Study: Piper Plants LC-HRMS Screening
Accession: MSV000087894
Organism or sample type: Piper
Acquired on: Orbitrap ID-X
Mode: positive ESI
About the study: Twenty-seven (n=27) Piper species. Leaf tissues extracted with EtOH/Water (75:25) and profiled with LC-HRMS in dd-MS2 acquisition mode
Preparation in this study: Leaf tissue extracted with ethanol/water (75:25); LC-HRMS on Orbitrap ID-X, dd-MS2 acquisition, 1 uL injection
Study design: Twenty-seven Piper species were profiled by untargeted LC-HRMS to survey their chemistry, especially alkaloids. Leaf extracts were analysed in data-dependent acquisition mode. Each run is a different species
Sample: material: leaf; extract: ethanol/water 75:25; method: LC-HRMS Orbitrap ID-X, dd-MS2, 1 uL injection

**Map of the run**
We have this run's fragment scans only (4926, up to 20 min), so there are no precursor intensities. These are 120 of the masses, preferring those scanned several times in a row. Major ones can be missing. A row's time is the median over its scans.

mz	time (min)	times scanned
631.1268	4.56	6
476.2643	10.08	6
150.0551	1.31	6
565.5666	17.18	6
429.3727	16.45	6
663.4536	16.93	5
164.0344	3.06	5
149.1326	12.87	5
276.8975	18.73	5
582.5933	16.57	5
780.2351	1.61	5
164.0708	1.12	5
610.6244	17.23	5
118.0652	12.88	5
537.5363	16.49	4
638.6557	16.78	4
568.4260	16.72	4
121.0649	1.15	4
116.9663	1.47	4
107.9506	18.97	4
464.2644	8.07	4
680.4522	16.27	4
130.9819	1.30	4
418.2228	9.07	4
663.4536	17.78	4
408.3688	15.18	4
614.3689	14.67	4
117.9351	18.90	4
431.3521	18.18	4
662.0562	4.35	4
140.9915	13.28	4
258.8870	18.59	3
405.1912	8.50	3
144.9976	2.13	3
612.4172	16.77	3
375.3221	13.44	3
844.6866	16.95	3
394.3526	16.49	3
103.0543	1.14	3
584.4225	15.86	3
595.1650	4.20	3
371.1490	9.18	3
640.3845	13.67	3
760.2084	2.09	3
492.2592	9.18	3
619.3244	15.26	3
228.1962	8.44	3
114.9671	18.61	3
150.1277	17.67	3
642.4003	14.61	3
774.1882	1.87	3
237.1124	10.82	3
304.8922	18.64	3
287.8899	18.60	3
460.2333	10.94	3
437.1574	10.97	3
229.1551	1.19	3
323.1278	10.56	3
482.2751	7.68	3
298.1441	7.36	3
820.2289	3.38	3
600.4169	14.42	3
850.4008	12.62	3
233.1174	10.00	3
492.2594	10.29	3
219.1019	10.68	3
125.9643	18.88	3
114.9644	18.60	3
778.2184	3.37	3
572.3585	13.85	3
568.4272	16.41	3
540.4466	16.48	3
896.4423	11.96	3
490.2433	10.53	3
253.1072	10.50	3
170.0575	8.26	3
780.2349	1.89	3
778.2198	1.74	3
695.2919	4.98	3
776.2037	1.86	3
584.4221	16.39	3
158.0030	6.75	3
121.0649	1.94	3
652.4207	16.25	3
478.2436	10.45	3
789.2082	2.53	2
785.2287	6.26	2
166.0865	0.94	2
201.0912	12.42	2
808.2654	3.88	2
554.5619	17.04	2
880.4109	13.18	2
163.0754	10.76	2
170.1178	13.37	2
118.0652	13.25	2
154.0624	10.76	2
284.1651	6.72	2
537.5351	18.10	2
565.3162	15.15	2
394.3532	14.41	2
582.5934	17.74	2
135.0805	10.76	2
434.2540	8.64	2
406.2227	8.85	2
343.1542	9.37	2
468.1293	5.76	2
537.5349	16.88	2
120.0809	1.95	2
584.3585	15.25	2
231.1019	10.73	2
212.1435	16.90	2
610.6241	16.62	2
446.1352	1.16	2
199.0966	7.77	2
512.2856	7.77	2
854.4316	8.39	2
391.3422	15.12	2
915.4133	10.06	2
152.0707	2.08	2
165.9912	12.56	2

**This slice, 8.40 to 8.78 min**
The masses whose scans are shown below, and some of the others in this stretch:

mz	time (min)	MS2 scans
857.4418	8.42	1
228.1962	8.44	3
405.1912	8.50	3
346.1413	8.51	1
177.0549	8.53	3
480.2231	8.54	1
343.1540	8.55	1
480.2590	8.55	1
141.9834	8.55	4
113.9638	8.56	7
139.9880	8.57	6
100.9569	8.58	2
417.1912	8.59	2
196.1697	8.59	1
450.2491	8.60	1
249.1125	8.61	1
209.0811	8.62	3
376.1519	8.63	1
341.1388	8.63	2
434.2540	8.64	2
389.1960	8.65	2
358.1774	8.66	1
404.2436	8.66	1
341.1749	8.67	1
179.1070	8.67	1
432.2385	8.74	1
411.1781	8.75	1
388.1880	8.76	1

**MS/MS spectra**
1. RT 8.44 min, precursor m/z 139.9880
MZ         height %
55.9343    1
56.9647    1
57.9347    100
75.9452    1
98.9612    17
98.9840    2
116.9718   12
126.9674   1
Likely inorganic or metal-containing ion.

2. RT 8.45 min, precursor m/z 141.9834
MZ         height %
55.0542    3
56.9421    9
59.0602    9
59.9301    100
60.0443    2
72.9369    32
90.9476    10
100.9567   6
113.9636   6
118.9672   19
Likely inorganic or metal-containing ion.

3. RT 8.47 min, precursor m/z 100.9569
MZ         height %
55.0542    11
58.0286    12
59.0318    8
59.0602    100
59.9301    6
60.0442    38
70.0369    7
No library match. No formula scored well.

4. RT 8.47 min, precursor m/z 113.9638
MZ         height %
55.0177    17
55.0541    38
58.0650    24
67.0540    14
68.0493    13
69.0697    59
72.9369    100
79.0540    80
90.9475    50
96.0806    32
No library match. No formula scored well.

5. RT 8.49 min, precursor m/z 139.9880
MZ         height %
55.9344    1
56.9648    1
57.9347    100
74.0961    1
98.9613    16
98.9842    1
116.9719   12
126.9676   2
Likely inorganic or metal-containing ion.

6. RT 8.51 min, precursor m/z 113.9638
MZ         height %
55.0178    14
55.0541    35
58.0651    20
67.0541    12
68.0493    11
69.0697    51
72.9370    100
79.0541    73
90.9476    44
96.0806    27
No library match. No formula scored well.

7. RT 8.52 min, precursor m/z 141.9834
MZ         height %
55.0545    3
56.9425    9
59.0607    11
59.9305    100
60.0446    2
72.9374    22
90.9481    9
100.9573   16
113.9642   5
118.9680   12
Likely inorganic or metal-containing ion.

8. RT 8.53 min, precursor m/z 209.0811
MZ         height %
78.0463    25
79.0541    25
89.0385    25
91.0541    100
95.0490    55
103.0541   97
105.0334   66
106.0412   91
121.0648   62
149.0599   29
The ion is C11H13O4+. May be an in-source fragment.
Annotated peaks: m/z 78.0463 C6H6+• | m/z 79.0541 C6H7+ | m/z 89.0385 C7H5+ | m/z 91.0541 C7H7+ | m/z 95.0490 C6H7O+ | m/z 103.0541 C8H7+ | m/z 105.0334 C7H5O+ | m/z 106.0412 C7H6O+• | m/z 121.0648 C8H9O+ (loss of C3H4O3) | m/z 149.0599 C9H9O2+ (loss of C2H4O2)

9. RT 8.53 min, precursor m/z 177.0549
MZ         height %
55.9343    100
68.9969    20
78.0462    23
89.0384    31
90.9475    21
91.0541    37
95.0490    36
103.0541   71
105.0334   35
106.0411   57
The ion is C10H9O3+. May be an in-source fragment.
Annotated peaks: m/z 68.9969 C3HO2+ | m/z 78.0462 C6H6+• | m/z 89.0384 C7H5+ (loss of C3H4O3) | m/z 91.0541 C7H7+ (loss of C3H2O3) | m/z 95.0490 C6H7O+ (loss of C4H2O2) | m/z 103.0541 C8H7+ (loss of C2H2O3) | m/z 105.0334 C7H5O+ (loss of C3H4O2) | m/z 106.0411 C7H6O+•

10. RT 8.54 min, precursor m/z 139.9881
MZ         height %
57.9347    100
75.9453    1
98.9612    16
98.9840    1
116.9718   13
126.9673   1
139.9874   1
Likely inorganic or metal-containing ion.

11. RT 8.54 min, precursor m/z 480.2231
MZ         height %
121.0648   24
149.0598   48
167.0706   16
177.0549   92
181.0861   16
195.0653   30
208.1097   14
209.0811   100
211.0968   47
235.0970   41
Ion C24H34NO9+, likely [M+NH4]+ of C24H30O9; structure open.
Annotated peaks: m/z 121.0648 C8H9O+ | m/z 149.0598 C9H9O2+ | m/z 167.0706 C9H11O3+ | m/z 177.0549 C10H9O3+ | m/z 181.0861 C10H13O3+ | m/z 195.0653 C10H11O4+ | m/z 208.1097 C12H16O3+• | m/z 209.0811 C11H13O4+ | m/z 211.0968 C11H15O4+ | m/z 235.0970 C13H15O4+

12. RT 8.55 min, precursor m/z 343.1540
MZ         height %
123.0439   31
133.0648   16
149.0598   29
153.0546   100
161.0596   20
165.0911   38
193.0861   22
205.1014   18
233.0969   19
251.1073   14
Ion C20H23O5+, likely [M+H]+ of C20H22O5; structure open.
Annotated peaks: m/z 123.0439 C7H7O2+ | m/z 133.0648 C9H9O+ | m/z 149.0598 C9H9O2+ | m/z 153.0546 C8H9O3+ | m/z 161.0596 C10H9O2+ | m/z 165.0911 C10H13O2+ | m/z 193.0861 C11H13O3+ | m/z 205.1014 C16H13+ | m/z 251.1073 C17H15O2+ (loss of C3H8O3)
Ranked candidates for C20H22O5 [M+H]+: 0.25 C=CCC12C=C(OC)C(=O)C(C1=O)C(c1ccc(O)c(OC)c1)C2C | 0.10 Kadsurenin K, C=CCC1=CC2(OC)C(=O)C(C1=O)C(c1ccc(O)c(OC)c1)C2C | 0.09 C=CCC12C=C(OC)C(=O)C=C1OC(c1ccc(O)c(OC)c1)C2C (in silico) | 0.56 none of these

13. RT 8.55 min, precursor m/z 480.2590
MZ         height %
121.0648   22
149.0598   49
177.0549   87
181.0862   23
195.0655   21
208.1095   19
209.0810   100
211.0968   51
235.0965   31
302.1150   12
Ion C25H38NO8+, likely [M+NH4]+ of C25H34O8; structure open.
Annotated peaks: m/z 121.0648 C8H9O+ | m/z 149.0598 C9H9O2+ | m/z 177.0549 C10H9O3+ | m/z 181.0862 C10H13O3+ | m/z 195.0655 C10H11O4+ | m/z 208.1095 C12H16O3+• | m/z 209.0810 C11H13O4+ | m/z 211.0968 C11H15O4+ | m/z 235.0965 C13H15O4+ | m/z 302.1150 C17H18O5+•

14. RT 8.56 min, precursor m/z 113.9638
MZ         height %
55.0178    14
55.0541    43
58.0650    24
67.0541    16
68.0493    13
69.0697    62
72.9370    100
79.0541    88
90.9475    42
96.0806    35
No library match. No formula scored well.

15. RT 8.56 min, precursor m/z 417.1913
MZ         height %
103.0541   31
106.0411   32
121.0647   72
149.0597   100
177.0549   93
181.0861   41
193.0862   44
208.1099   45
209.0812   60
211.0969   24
Ion C23H29O7+, likely [M+H]+ of C23H28O7; structure open.
Annotated peaks: m/z 103.0541 C8H7+ | m/z 106.0411 C7H6O+• | m/z 121.0647 C8H9O+ | m/z 149.0597 C9H9O2+ | m/z 177.0549 C10H9O3+ | m/z 181.0861 C10H13O3+ | m/z 193.0862 C11H13O3+ | m/z 208.1099 C12H16O3+• | m/z 209.0812 C11H13O4+ | m/z 211.0969 C11H15O4+

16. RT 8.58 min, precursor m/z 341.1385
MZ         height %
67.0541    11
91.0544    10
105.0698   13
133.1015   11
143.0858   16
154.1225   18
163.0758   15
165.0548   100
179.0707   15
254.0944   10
Ion C20H21O5+, likely [M+H]+ of C20H20O5; structure open.
Annotated peaks: m/z 67.0541 C5H7+ | m/z 91.0544 C7H7+ | m/z 105.0698 C8H9+ | m/z 133.1015 C10H13+ | m/z 143.0858 C11H11+ | m/z 163.0758 C10H11O2+ | m/z 165.0548 C9H9O3+ | m/z 179.0707 C10H11O3+
Ranked candidates: 0.21 Futoenone, COC1=CC23CC(CC(c4ccc5c(c4)OCO5)C2C)OC3=CC1=O as [M+H]+ | 0.03 C=CCC12CC=CC(=O)C1(O)OC(c1cc(OC)c3c(c1)OCO3)C2C as [M+H-H2O]+ | 0.76 none of these

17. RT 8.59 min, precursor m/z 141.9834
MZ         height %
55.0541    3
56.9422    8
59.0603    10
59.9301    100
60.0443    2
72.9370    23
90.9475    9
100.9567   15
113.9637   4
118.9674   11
Likely inorganic or metal-containing ion.

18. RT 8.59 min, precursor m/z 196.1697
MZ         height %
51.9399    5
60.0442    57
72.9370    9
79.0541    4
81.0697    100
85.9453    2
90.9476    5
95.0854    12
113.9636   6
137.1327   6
Ion C12H22NO+, likely [M+H]+ of C12H21NO; structure open.
Annotated peaks: m/z 60.0442 C2H6NO+ | m/z 81.0697 C6H9+ | m/z 95.0854 C7H11+ | m/z 137.1327 C10H17+ (loss of C2H5NO)
Ranked candidates for C12H21NO [M+H]+: 0.33 N-(2,3,3-trimethyl-2-bicyclo[2.2.1]heptanyl)acetamide, CC(=O)NC1(C)C2CCC(C2)C1(C)C | 0.07 N-[2-(4-methylcyclohex-3-en-1-yl)propan-2-yl]acetamide, CC(=O)NC(C)(C)C1CC=C(C)CC1 | 0.05 N-(1,3,3-trimethyl-2-bicyclo[2.2.1]heptanyl)acetamide, CC(=O)NC1C2(C)CCC(C2)C1(C)C | 0.05 N-(1,7,7-trimethyl-2-bicyclo[2.2.1]heptanyl)acetamide, CC(=O)NC1CC2CCC1(C)C2(C)C | 0.04 CC(=O)NC12CCC(C1)C(C)(C)C2C | 0.46 none of these

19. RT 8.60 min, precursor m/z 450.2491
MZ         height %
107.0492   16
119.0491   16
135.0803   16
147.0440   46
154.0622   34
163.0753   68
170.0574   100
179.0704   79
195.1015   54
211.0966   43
Ion C24H36NO7+, likely [M+NH4]+ of C24H32O7; structure open.
Annotated peaks: m/z 107.0492 C7H7O+ | m/z 119.0491 C8H7O+ | m/z 135.0803 C9H11O+ | m/z 147.0440 C9H7O2+ | m/z 154.0622 C8H10O3+• | m/z 163.0753 C10H11O2+ | m/z 170.0574 C8H10O4+• | m/z 179.0704 C10H11O3+ | m/z 195.1015 C11H15O3+ | m/z 211.0966 C11H15O4+

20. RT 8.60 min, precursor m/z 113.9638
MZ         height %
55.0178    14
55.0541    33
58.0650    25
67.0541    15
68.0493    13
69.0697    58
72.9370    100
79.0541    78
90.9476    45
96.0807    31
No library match. No formula scored well.

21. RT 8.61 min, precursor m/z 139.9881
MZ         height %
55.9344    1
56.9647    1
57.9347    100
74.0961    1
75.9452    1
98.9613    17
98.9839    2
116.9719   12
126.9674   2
Likely inorganic or metal-containing ion.

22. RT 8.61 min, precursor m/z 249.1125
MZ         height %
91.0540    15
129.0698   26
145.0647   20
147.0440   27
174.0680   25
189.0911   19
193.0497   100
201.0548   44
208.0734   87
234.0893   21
Ion C14H17O4+, likely [M+H]+ of C14H16O4; structure open.
Annotated peaks: m/z 91.0540 C7H7+ | m/z 129.0698 C10H9+ | m/z 145.0647 C10H9O+ | m/z 147.0440 C9H7O2+ | m/z 174.0680 C11H10O2+• | m/z 189.0911 C12H13O2+ (loss of C2H4O2) | m/z 193.0497 C10H9O4+ (loss of C4H8) | m/z 201.0548 C12H9O3+ | m/z 208.0734 C11H12O4+• | m/z 234.0893 C13H14O4+•

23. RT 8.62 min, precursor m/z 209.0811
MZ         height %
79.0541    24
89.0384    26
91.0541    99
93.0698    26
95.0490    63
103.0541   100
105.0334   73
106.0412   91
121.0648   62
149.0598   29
The ion is C11H13O4+.
Annotated peaks: m/z 79.0541 C6H7+ | m/z 89.0384 C7H5+ | m/z 91.0541 C7H7+ | m/z 93.0698 C7H9+ | m/z 95.0490 C6H7O+ | m/z 103.0541 C8H7+ | m/z 105.0334 C7H5O+ | m/z 106.0412 C7H6O+• | m/z 121.0648 C8H9O+ (loss of C3H4O3) | m/z 149.0598 C9H9O2+ (loss of C2H4O2)

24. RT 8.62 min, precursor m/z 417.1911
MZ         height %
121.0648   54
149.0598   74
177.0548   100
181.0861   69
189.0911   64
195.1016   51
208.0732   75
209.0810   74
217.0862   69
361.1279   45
Ion C23H29O7+, likely [M+H]+ of C23H28O7; structure open.
Annotated peaks: m/z 121.0648 C8H9O+ | m/z 149.0598 C9H9O2+ | m/z 177.0548 C10H9O3+ | m/z 181.0861 C10H13O3+ | m/z 189.0911 C12H13O2+ | m/z 195.1016 C11H15O3+ | m/z 208.0732 C11H12O4+• | m/z 209.0810 C11H13O4+ | m/z 217.0862 C13H13O3+ | m/z 361.1279 C19H21O7+ (loss of C4H8)

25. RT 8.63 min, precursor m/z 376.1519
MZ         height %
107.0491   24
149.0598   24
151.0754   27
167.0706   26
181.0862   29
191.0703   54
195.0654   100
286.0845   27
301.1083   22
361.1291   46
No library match. Candidate ion formulas, none certain: C16H27NO7P+, score 0.09. Fragments with one fitting formula: 167.0706 C9H11O3+, 151.0754 C9H11O2+, 107.0491 C7H7O+.

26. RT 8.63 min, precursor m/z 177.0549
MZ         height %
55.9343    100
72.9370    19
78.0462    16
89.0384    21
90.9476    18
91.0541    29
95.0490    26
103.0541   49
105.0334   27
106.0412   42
The ion is C10H9O3+. May be an in-source fragment.
Annotated peaks: m/z 78.0462 C6H6+• | m/z 89.0384 C7H5+ (loss of C3H4O3) | m/z 91.0541 C7H7+ (loss of C3H2O3) | m/z 95.0490 C6H7O+ (loss of C4H2O2) | m/z 103.0541 C8H7+ (loss of C2H2O3) | m/z 105.0334 C7H5O+ (loss of C3H4O2) | m/z 106.0412 C7H6O+•

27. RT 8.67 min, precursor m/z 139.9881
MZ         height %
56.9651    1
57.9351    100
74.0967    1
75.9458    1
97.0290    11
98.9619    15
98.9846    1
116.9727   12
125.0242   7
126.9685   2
Likely inorganic or metal-containing ion.

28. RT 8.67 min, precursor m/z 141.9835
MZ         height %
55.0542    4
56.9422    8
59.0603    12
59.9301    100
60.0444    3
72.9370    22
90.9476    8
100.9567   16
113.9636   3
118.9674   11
Likely inorganic or metal-containing ion.

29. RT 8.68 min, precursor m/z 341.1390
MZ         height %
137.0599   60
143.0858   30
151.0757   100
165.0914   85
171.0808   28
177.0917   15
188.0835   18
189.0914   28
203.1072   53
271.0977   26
Ion C20H21O5+, likely [M+H]+ of C20H20O5; structure open.
Annotated peaks: m/z 137.0599 C8H9O2+ | m/z 143.0858 C11H11+ | m/z 151.0757 C9H11O2+ | m/z 165.0914 C10H13O2+ | m/z 171.0808 C12H11O+ | m/z 177.0917 C11H13O2+ | m/z 188.0835 C12H12O2+• | m/z 189.0914 C12H13O2+ | m/z 203.1072 C13H15O2+
Ranked candidates for C20H20O5 [M+H]+: 0.16 COc1cc(C2Oc3c(OC)cc(C=CC=O)cc3C2C)ccc1O | 0.06 Denudadione C, C=CCC12C=C(OC)C(=O)C(C1=O)C(c1ccc3c(c1)OCO3)C2C | 0.05 Burchellin, C=CCC12C=C(OC)C(=O)C=C1OC(c1ccc3c(c1)OCO3)C2C | 0.73 none of these

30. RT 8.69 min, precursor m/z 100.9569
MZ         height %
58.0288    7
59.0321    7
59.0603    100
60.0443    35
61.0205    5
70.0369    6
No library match. No formula scored well.

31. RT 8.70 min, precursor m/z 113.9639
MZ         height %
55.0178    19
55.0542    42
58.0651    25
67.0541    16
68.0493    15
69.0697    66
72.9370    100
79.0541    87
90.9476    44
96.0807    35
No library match. No formula scored well.

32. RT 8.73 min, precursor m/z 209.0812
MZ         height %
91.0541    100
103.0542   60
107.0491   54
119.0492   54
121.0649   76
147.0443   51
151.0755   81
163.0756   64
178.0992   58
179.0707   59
The ion is C11H13O4+.
Annotated peaks: m/z 91.0541 C7H7+ | m/z 103.0542 C8H7+ | m/z 107.0491 C7H7O+ | m/z 119.0492 C8H7O+ (loss of C3H6O3) | m/z 121.0649 C8H9O+ (loss of C3H4O3) | m/z 147.0443 C9H7O2+ (loss of C2H6O2) | m/z 151.0755 C9H11O2+ (loss of C2H2O2) | m/z 163.0756 C10H11O2+ (loss of CH2O2) | m/z 179.0707 C10H11O3+ (loss of CH2O)

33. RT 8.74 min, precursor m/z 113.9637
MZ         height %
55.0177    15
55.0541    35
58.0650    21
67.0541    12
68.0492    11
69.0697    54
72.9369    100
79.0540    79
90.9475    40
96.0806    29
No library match. No formula scored well.

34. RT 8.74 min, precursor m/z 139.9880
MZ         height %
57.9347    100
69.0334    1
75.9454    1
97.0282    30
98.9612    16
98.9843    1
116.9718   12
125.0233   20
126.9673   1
Likely inorganic or metal-containing ion.

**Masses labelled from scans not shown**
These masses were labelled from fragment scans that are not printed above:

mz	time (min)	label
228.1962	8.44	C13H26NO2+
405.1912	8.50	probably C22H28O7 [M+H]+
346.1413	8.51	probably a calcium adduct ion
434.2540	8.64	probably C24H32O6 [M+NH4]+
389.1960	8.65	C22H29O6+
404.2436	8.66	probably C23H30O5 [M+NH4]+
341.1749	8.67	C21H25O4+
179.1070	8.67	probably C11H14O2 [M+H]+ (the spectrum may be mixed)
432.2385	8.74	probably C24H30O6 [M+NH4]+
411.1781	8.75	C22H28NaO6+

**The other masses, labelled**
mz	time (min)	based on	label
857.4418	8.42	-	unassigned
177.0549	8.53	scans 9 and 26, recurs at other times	C10H9O3+ (perhaps background, or a peak's tail)
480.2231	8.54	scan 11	probably C24H30O9 [M+NH4]+
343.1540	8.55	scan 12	probably C20H22O5 [M+H]+
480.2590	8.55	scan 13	probably C25H34O8 [M+NH4]+
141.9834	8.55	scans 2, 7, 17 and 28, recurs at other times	probably an inorganic or metal-containing ion (perhaps background, or a peak's tail)
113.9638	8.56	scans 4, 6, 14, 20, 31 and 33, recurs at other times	unassigned (perhaps background, or a peak's tail)
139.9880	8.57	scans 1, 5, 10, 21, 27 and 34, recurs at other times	probably an inorganic or metal-containing ion (perhaps background, or a peak's tail)
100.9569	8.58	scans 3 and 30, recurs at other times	unassigned (perhaps background, or a peak's tail)
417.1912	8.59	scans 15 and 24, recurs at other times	probably C23H28O7 [M+H]+ (perhaps background, or a peak's tail)
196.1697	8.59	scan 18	probably C12H21NO [M+H]+
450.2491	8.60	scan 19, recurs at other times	probably C24H32O7 [M+NH4]+ (perhaps background, or a peak's tail)
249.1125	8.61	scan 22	probably C14H16O4 [M+H]+
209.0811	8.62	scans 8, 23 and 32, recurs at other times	C11H13O4+ (perhaps background, or a peak's tail)
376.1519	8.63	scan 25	unassigned
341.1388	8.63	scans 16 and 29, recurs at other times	probably C20H20O5 [M+H]+ (perhaps background, or a peak's tail)
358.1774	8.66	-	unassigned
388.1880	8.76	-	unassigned